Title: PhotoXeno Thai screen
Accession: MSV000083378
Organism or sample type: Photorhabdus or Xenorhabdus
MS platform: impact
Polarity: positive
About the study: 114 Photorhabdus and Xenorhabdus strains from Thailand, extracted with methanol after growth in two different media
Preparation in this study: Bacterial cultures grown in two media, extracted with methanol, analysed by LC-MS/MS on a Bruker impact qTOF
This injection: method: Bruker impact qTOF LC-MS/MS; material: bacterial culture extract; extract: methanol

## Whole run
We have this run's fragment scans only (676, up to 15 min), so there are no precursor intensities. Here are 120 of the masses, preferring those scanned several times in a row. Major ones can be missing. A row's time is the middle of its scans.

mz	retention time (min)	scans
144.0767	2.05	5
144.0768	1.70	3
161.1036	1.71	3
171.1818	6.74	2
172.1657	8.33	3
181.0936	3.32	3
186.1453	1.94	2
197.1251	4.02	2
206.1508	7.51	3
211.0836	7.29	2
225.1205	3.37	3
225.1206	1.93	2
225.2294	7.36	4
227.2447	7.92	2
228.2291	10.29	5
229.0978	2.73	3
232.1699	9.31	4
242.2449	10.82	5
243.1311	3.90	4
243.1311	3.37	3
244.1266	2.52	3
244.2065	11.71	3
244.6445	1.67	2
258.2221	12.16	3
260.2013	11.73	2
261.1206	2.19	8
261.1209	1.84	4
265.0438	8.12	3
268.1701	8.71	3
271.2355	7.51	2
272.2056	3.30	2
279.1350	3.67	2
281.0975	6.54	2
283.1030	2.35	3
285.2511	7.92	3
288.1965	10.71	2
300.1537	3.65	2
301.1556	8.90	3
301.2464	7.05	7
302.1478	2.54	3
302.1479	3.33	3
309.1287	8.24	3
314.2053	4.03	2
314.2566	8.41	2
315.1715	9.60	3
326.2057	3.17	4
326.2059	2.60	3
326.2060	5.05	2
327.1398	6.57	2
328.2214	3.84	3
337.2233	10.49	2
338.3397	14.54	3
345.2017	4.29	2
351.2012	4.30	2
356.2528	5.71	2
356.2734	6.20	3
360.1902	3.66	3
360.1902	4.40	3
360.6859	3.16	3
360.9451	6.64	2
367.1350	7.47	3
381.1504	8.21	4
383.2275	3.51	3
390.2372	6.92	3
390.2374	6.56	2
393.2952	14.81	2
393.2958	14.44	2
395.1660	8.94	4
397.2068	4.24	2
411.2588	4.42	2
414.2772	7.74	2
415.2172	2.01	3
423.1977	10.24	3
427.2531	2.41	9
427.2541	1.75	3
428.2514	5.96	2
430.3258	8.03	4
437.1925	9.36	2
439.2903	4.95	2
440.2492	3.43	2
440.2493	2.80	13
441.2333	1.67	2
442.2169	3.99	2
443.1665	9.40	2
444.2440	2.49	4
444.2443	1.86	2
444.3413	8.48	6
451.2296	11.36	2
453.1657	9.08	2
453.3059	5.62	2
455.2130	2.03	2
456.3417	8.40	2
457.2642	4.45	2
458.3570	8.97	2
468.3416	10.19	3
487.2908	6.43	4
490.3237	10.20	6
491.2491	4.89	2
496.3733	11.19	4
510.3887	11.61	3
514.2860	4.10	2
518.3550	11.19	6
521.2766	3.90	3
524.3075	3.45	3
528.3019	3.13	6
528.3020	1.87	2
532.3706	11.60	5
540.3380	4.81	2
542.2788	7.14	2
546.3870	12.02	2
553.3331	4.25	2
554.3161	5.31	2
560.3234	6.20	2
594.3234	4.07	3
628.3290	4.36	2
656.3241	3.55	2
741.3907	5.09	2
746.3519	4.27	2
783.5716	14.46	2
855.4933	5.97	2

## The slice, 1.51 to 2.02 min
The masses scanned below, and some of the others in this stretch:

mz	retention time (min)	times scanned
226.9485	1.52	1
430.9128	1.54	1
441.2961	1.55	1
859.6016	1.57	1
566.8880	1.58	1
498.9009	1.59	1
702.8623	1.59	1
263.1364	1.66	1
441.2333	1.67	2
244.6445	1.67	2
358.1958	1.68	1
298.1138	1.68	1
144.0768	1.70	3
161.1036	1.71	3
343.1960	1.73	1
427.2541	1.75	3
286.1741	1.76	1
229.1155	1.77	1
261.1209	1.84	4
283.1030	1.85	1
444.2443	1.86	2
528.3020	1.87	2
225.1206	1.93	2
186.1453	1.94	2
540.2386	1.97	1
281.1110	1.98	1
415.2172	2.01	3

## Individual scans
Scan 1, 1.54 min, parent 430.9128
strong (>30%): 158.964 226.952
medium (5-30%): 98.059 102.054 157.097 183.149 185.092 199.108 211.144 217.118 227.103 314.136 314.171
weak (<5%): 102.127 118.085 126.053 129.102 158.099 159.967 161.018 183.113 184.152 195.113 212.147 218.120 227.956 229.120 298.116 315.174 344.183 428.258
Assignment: Reads as salt cluster ion. A better scan would help confirm this.

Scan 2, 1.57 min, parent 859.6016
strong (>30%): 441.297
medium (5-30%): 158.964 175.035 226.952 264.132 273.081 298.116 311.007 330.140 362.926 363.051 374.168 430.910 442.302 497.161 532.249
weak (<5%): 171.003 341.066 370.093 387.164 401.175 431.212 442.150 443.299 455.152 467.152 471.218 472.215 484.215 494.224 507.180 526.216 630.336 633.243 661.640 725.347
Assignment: The ion is C52H84NaO8+. A better scan would help confirm this.
Assigned peaks: 175.035 = C8H8NaO3+

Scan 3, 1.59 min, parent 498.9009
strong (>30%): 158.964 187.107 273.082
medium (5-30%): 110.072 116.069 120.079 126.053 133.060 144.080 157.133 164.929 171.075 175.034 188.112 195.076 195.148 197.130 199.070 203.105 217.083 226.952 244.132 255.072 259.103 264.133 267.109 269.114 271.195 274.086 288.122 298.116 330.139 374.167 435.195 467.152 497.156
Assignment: Reads as salt cluster ion. A better scan would help confirm this.

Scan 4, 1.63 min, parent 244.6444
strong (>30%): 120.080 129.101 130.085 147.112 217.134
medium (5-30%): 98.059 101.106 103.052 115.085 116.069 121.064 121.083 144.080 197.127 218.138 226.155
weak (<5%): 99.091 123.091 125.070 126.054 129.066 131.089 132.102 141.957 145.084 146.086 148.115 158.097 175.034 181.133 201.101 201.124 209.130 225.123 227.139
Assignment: Unassigned.

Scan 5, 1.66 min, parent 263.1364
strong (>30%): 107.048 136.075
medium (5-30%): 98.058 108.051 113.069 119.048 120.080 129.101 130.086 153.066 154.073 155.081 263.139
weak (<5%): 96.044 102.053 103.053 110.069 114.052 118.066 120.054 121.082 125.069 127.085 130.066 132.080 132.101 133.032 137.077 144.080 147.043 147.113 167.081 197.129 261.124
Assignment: Formula candidates: C14H19N2O3+, score 0.56. Assuming C14H19N2O3+: fragment formulas: 155.081 C7H11N2O2+, 153.066 C7H9N2O2+, 147.043 C9H7O2+, 136.075 C8H10NO+, 130.086 C6H12NO2+, 129.101 C6H13N2O+, 119.048 C8H7O+, 113.069 C5H9N2O+, 107.048 C7H7O+, 98.058 C5H8NO+.

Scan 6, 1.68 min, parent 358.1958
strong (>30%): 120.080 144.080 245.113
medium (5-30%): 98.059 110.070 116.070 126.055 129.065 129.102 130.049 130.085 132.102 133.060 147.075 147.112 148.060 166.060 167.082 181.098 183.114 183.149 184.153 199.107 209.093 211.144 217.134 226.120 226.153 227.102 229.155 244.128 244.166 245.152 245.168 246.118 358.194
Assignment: Fragments with one fitting formula: 116.070 C5H10NO2+. Formula candidates: C16H28N3O6+, score 0.35.

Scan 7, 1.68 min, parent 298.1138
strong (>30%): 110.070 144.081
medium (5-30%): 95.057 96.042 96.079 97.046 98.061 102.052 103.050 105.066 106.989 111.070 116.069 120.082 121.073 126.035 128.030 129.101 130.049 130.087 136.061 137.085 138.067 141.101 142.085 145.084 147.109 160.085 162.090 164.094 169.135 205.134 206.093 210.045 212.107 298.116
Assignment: The ion is C11H16N5O5+. Likely class: Purine nucleosides. A better scan would help confirm this.
Assigned peaks: 298.116 = precursor; 206.093 = C10H12N3O2+ (CH4N2O3 lost); 160.085 = C9H10N3+; 142.085 = C7H12NO2+; 141.101 = C7H13N2O+; 136.061 = C5H6N5+; 130.087 = C6H12NO2+; 130.049 = C5H8NO3+; 129.101 = C6H13N2O+; 110.070 = C5H8N3+; 105.066 = C3H9N2O2+; 103.050 = C3H7N2O2+; 98.061 = C5H8NO+; 96.079 = C6H10N+

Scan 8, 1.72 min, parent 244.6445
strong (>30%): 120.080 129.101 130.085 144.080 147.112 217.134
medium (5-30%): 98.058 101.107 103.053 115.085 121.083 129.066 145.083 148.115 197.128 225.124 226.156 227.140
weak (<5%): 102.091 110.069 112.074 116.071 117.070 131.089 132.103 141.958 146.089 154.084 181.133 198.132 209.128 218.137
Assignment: No confident match or formula.

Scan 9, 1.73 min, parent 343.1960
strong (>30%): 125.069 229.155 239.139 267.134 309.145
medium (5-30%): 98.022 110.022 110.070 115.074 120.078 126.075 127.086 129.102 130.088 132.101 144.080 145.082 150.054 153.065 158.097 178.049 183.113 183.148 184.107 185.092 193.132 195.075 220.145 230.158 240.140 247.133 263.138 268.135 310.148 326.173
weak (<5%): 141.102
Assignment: Ion C15H27N4O5+, likely [M+H]+ of C15H26N4O5; structure open.
Assigned peaks: 267.134 = C13H19N2O4+ (C2H8N2O lost); 263.138 = C14H19N2O3+; 239.139 = C12H19N2O3+; 229.155 = C11H21N2O3+; 195.075 = C9H11N2O3+; 193.132 = C11H17N2O+; 185.092 = C8H13N2O3+; 184.107 = C8H14N3O2+; 183.148 = C10H19N2O+; 183.113 = C9H15N2O2+; 178.049 = C9H8NO3+; 158.097 = C11H12N+; 153.065 = C7H9N2O2+; 150.054 = C8H8NO2+; 144.080 = C10H10N+; 141.102 = C7H13N2O+; 132.101 = C6H14NO2+; 129.102 = C6H13N2O+; 127.086 = C6H11N2O+; 125.069 = C6H9N2O+; 115.074 = C6H11O2+; 110.070 = C5H8N3+; 98.022 = C4H4NO2+

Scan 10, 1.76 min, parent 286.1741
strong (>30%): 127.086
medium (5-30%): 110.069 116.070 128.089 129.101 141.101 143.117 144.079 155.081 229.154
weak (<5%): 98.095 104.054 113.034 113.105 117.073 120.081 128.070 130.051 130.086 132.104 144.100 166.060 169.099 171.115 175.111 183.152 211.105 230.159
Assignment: Ion C13H24N3O4+, likely [M+H]+ of C13H23N3O4; structure open. Likely class: Polypeptides.
Chance of each structure for C13H23N3O4 [M+H]+: Gly-Pro-Ile, CCC(C)C(NC(=O)C1CCCN1C(=O)CN)C(=O)O: 20%; Gly-Pro-Leu, CC(C)CC(NC(=O)C1CCCN1C(=O)CN)C(=O)O: 17%; not listed: 63%
Assigned peaks: 229.154 = C11H21N2O3+ (C2H3NO lost); 211.105 = C10H15N2O3+ (C3H9NO lost); 155.081 = C7H11N2O2+; 144.079 = C10H10N+; 143.117 = C7H15N2O+; 141.101 = C7H13N2O+; 129.101 = C6H13N2O+; 128.070 = C6H10NO2+; 127.086 = C6H11N2O+; 116.070 = C5H10NO2+; 113.034 = C4H5N2O2+; 110.069 = C5H8N3+

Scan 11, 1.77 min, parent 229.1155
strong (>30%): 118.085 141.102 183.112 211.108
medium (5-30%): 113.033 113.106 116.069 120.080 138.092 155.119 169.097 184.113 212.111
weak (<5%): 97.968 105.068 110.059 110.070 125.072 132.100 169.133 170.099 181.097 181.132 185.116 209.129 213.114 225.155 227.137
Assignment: Ion C10H17N2O4+, likely [M+H]+ of C10H16N2O4; structure open. Likely class: Carboxylic acids and derivatives.
Chance of each structure for C10H16N2O4 [M+H]+: Pyroglutamylvaline, CC(C)C(NC(=O)C1CCC(=O)N1)C(=O)O: 25%; not listed: 75%
Assigned peaks: 211.108 = C10H15N2O3+ (H2O lost); 183.112 = C9H15N2O2+ (CH2O2 lost); 181.097 = C9H13N2O2+ (CH4O2 lost); 169.097 = C8H13N2O2+ (C2H4O2 lost); 155.119 = C8H15N2O+ (C2H2O3 lost); 141.102 = C7H13N2O+ (C3H4O3 lost); 138.092 = C8H12NO+ (C2H5NO3 lost); 118.085 = C5H12NO2+; 116.069 = C5H10NO2+; 113.106 = C6H13N2+; 113.033 = C4H5N2O2+

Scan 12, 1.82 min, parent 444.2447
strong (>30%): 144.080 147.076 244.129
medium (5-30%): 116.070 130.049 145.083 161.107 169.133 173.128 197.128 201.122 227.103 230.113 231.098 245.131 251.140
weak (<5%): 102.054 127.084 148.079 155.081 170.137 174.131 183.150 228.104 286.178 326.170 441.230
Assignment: Tentative composition C19H34N5O7+. A better scan would help confirm this.
Assigned peaks: 230.113 = C9H16N3O4+; 201.122 = C9H17N2O3+; 197.128 = C10H17N2O2+; 173.128 = C8H17N2O2+; 169.133 = C9H17N2O+; 161.107 = C10H13N2+; 147.076 = C5H11N2O3+; 144.080 = C10H10N+; 130.049 = C5H8NO3+; 116.070 = C5H10NO2+

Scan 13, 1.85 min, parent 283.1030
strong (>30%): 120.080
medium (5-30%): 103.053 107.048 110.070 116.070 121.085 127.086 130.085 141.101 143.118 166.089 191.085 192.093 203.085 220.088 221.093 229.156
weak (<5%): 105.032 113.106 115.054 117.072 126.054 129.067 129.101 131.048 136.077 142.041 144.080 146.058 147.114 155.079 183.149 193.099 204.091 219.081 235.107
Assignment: Likely cyclo(tyrosyl-prolyl), O=C1NC(Cc2ccc(O)cc2)C(=O)N2CCCC12 or a close isomer (C14H16N2O3, [M+Na]+). Likely class: Carboxylic acids and derivatives. This ion alone may not settle the call.
Assigned peaks: 144.080 = C10H10N+; 141.101 = C7H13N2O+; 130.085 = C6H12NO2+; 127.086 = C6H11N2O+; 116.070 = C5H10NO2+

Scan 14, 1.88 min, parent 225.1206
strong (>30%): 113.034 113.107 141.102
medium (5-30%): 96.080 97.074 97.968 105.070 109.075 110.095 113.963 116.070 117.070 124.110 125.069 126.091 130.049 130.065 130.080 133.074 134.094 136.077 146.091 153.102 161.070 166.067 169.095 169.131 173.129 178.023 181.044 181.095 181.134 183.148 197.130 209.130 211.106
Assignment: Tentative composition C11H17N2O3+.
Assigned peaks: 211.106 = C10H15N2O3+ (CH2 lost); 181.134 = C10H17N2O+ (CO2 lost); 181.095 = C9H13N2O2+ (C2H4O lost); 169.131 = C9H17N2O+ (C2O2 lost); 169.095 = C8H13N2O2+ (C3H4O lost); 161.070 = C9H9N2O+; 153.102 = C8H13N2O+ (C3H4O2 lost); 141.102 = C7H13N2O+ (C4H4O2 lost); 136.077 = C8H10NO+ (C3H7NO2 lost); 134.094 = C9H12N+ (C2H5NO3 lost); 133.074 = C8H9N2+ (C3H8O3 lost); 130.065 = C9H8N+; 130.049 = C5H8NO3+ (C6H9N lost); 126.091 = C7H12NO+ (C4H5NO2 lost); 125.069 = C6H9N2O+; 124.110 = C8H14N+; 117.070 = C9H9+; 116.070 = C5H10NO2+; 113.107 = C6H13N2+; 113.034 = C4H5N2O2+; 110.095 = C7H12N+; 109.075 = C6H9N2+; 105.070 = C8H9+; 97.074 = C5H9N2+; 96.080 = C6H10N+

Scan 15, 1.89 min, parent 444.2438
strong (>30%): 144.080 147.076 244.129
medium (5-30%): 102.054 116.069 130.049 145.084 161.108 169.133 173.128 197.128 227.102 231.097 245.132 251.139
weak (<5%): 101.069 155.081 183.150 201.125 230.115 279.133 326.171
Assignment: Ion C19H34N5O7+, likely [M+H]+ of C19H33N5O7; structure open. A better scan would help confirm this.
Assigned peaks: 230.115 = C14H16NO2+; 227.102 = C10H15N2O4+; 197.128 = C10H17N2O2+; 173.128 = C8H17N2O2+; 169.133 = C9H17N2O+; 161.108 = C10H13N2+; 147.076 = C5H11N2O3+; 144.080 = C10H10N+; 130.049 = C5H8NO3+; 116.069 = C5H10NO2+; 102.054 = C4H8NO2+

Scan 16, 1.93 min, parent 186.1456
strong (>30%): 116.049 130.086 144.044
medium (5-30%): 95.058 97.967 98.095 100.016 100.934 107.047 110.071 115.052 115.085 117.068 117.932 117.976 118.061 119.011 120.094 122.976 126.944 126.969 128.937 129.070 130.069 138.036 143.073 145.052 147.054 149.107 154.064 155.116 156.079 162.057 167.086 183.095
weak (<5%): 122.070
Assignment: Fragments with one fitting formula: 115.085 C5H11N2O+, 98.095 C6H12N+.

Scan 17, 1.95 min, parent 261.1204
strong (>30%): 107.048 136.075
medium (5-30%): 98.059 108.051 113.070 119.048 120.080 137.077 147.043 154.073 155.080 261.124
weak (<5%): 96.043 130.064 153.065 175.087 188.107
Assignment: Elutes with scan 13, and the two masses fit one molecule, C14H16N2O3, as [M+Na]+ there and [M+H]+ here. Likely cyclo(tyrosyl-prolyl), O=C1NC(Cc2ccc(O)cc2)C(=O)N2CCCC12 or a close isomer (C14H16N2O3, [M+H]+). Likely class: Carboxylic acids and derivatives.
Assigned peaks: 261.124 = precursor; 155.080 = C7H11N2O2+; 147.043 = C9H7O2+; 136.075 = C8H10NO+; 119.048 = C8H7O+; 113.070 = C5H9N2O+; 107.048 = C7H7O+; 98.059 = C5H8NO+

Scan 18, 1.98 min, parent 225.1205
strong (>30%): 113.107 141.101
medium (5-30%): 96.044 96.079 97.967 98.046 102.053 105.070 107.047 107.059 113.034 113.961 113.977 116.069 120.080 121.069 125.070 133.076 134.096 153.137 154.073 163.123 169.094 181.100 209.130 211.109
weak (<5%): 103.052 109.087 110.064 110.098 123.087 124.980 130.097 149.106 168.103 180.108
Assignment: Tentative composition C11H17N2O3+. A better scan would help confirm this.
Assigned peaks: 169.094 = C8H13N2O2+ (C3H4O lost); 168.103 = C9H14NO2+ (C2H3NO lost); 163.123 = C10H15N2+ (CH2O3 lost); 153.137 = C9H17N2+ (C2O3 lost); 149.106 = C9H13N2+ (C2H4O3 lost); 141.101 = C7H13N2O+ (C4H4O2 lost); 134.096 = C9H12N+ (C2H5NO3 lost); 133.076 = C8H9N2+ (C3H8O3 lost); 125.070 = C6H9N2O+; 116.069 = C5H10NO2+; 113.107 = C6H13N2+; 113.034 = C4H5N2O2+; 107.059 = C6H7N2+; 107.047 = C7H7O+; 105.070 = C8H9+; 103.052 = C8H7+; 102.053 = C4H8NO2+; 96.079 = C6H10N+; 96.044 = C5H6NO+

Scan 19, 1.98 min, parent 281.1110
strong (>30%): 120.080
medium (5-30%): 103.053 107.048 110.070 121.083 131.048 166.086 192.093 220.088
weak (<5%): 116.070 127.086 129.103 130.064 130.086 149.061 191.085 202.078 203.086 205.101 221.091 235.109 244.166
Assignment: Ion C13H17N2O5+, likely [M+H]+ of C13H16N2O5; structure open. A better scan would help confirm this.
Chance of each structure for C13H16N2O5 [M+H]+: beta-aspartyl-phenylalanine, NC(CC(=O)NC(Cc1ccccc1)C(=O)O)C(=O)O: 48%; Asp-Phe, NC(CC(=O)O)C(=O)NC(Cc1ccccc1)C(=O)O: 5%; not listed: 47%
Assigned peaks: 166.086 = C9H12NO2+; 131.048 = C9H7O+; 107.048 = C7H7O+; 103.053 = C8H7+

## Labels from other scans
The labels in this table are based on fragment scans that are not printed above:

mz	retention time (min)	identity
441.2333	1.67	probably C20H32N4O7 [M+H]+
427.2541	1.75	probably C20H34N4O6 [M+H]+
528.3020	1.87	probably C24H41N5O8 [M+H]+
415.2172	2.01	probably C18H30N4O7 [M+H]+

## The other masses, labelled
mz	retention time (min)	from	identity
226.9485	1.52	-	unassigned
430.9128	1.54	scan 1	probably a salt cluster ion
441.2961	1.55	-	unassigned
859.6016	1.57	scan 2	probably C52H84NaO8+
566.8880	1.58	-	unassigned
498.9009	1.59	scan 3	probably a salt cluster ion
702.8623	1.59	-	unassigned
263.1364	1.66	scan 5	unassigned
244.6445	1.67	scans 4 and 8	unassigned
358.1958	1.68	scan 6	unassigned
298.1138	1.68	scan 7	probably C11H16N5O5+
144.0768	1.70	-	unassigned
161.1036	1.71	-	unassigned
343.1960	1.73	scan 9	probably C15H26N4O5 [M+H]+
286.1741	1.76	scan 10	probably C13H23N3O4 [M+H]+
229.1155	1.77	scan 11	probably C10H16N2O4 [M+H]+
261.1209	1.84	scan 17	likely cyclo(tyrosyl-prolyl) or an isomer, C14H16N2O3 [M+H]+
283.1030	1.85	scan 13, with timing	probably [M+Na]+ of the molecule that gives 261.1209 (likely cyclo(tyrosyl-prolyl) or an isomer)
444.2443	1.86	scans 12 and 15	probably C19H33N5O7 [M+H]+
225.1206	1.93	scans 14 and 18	tentatively C11H17N2O3+
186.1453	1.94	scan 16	unassigned
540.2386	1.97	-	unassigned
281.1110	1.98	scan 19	probably C13H16N2O5 [M+H]+

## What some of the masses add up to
- At 1.84 min, 2 masses probably come from one molecule, likely cyclo(tyrosyl-prolyl) or an isomer (C14H16N2O3): 261.1209 [M+H]+ and 283.1030 [M+Na]+.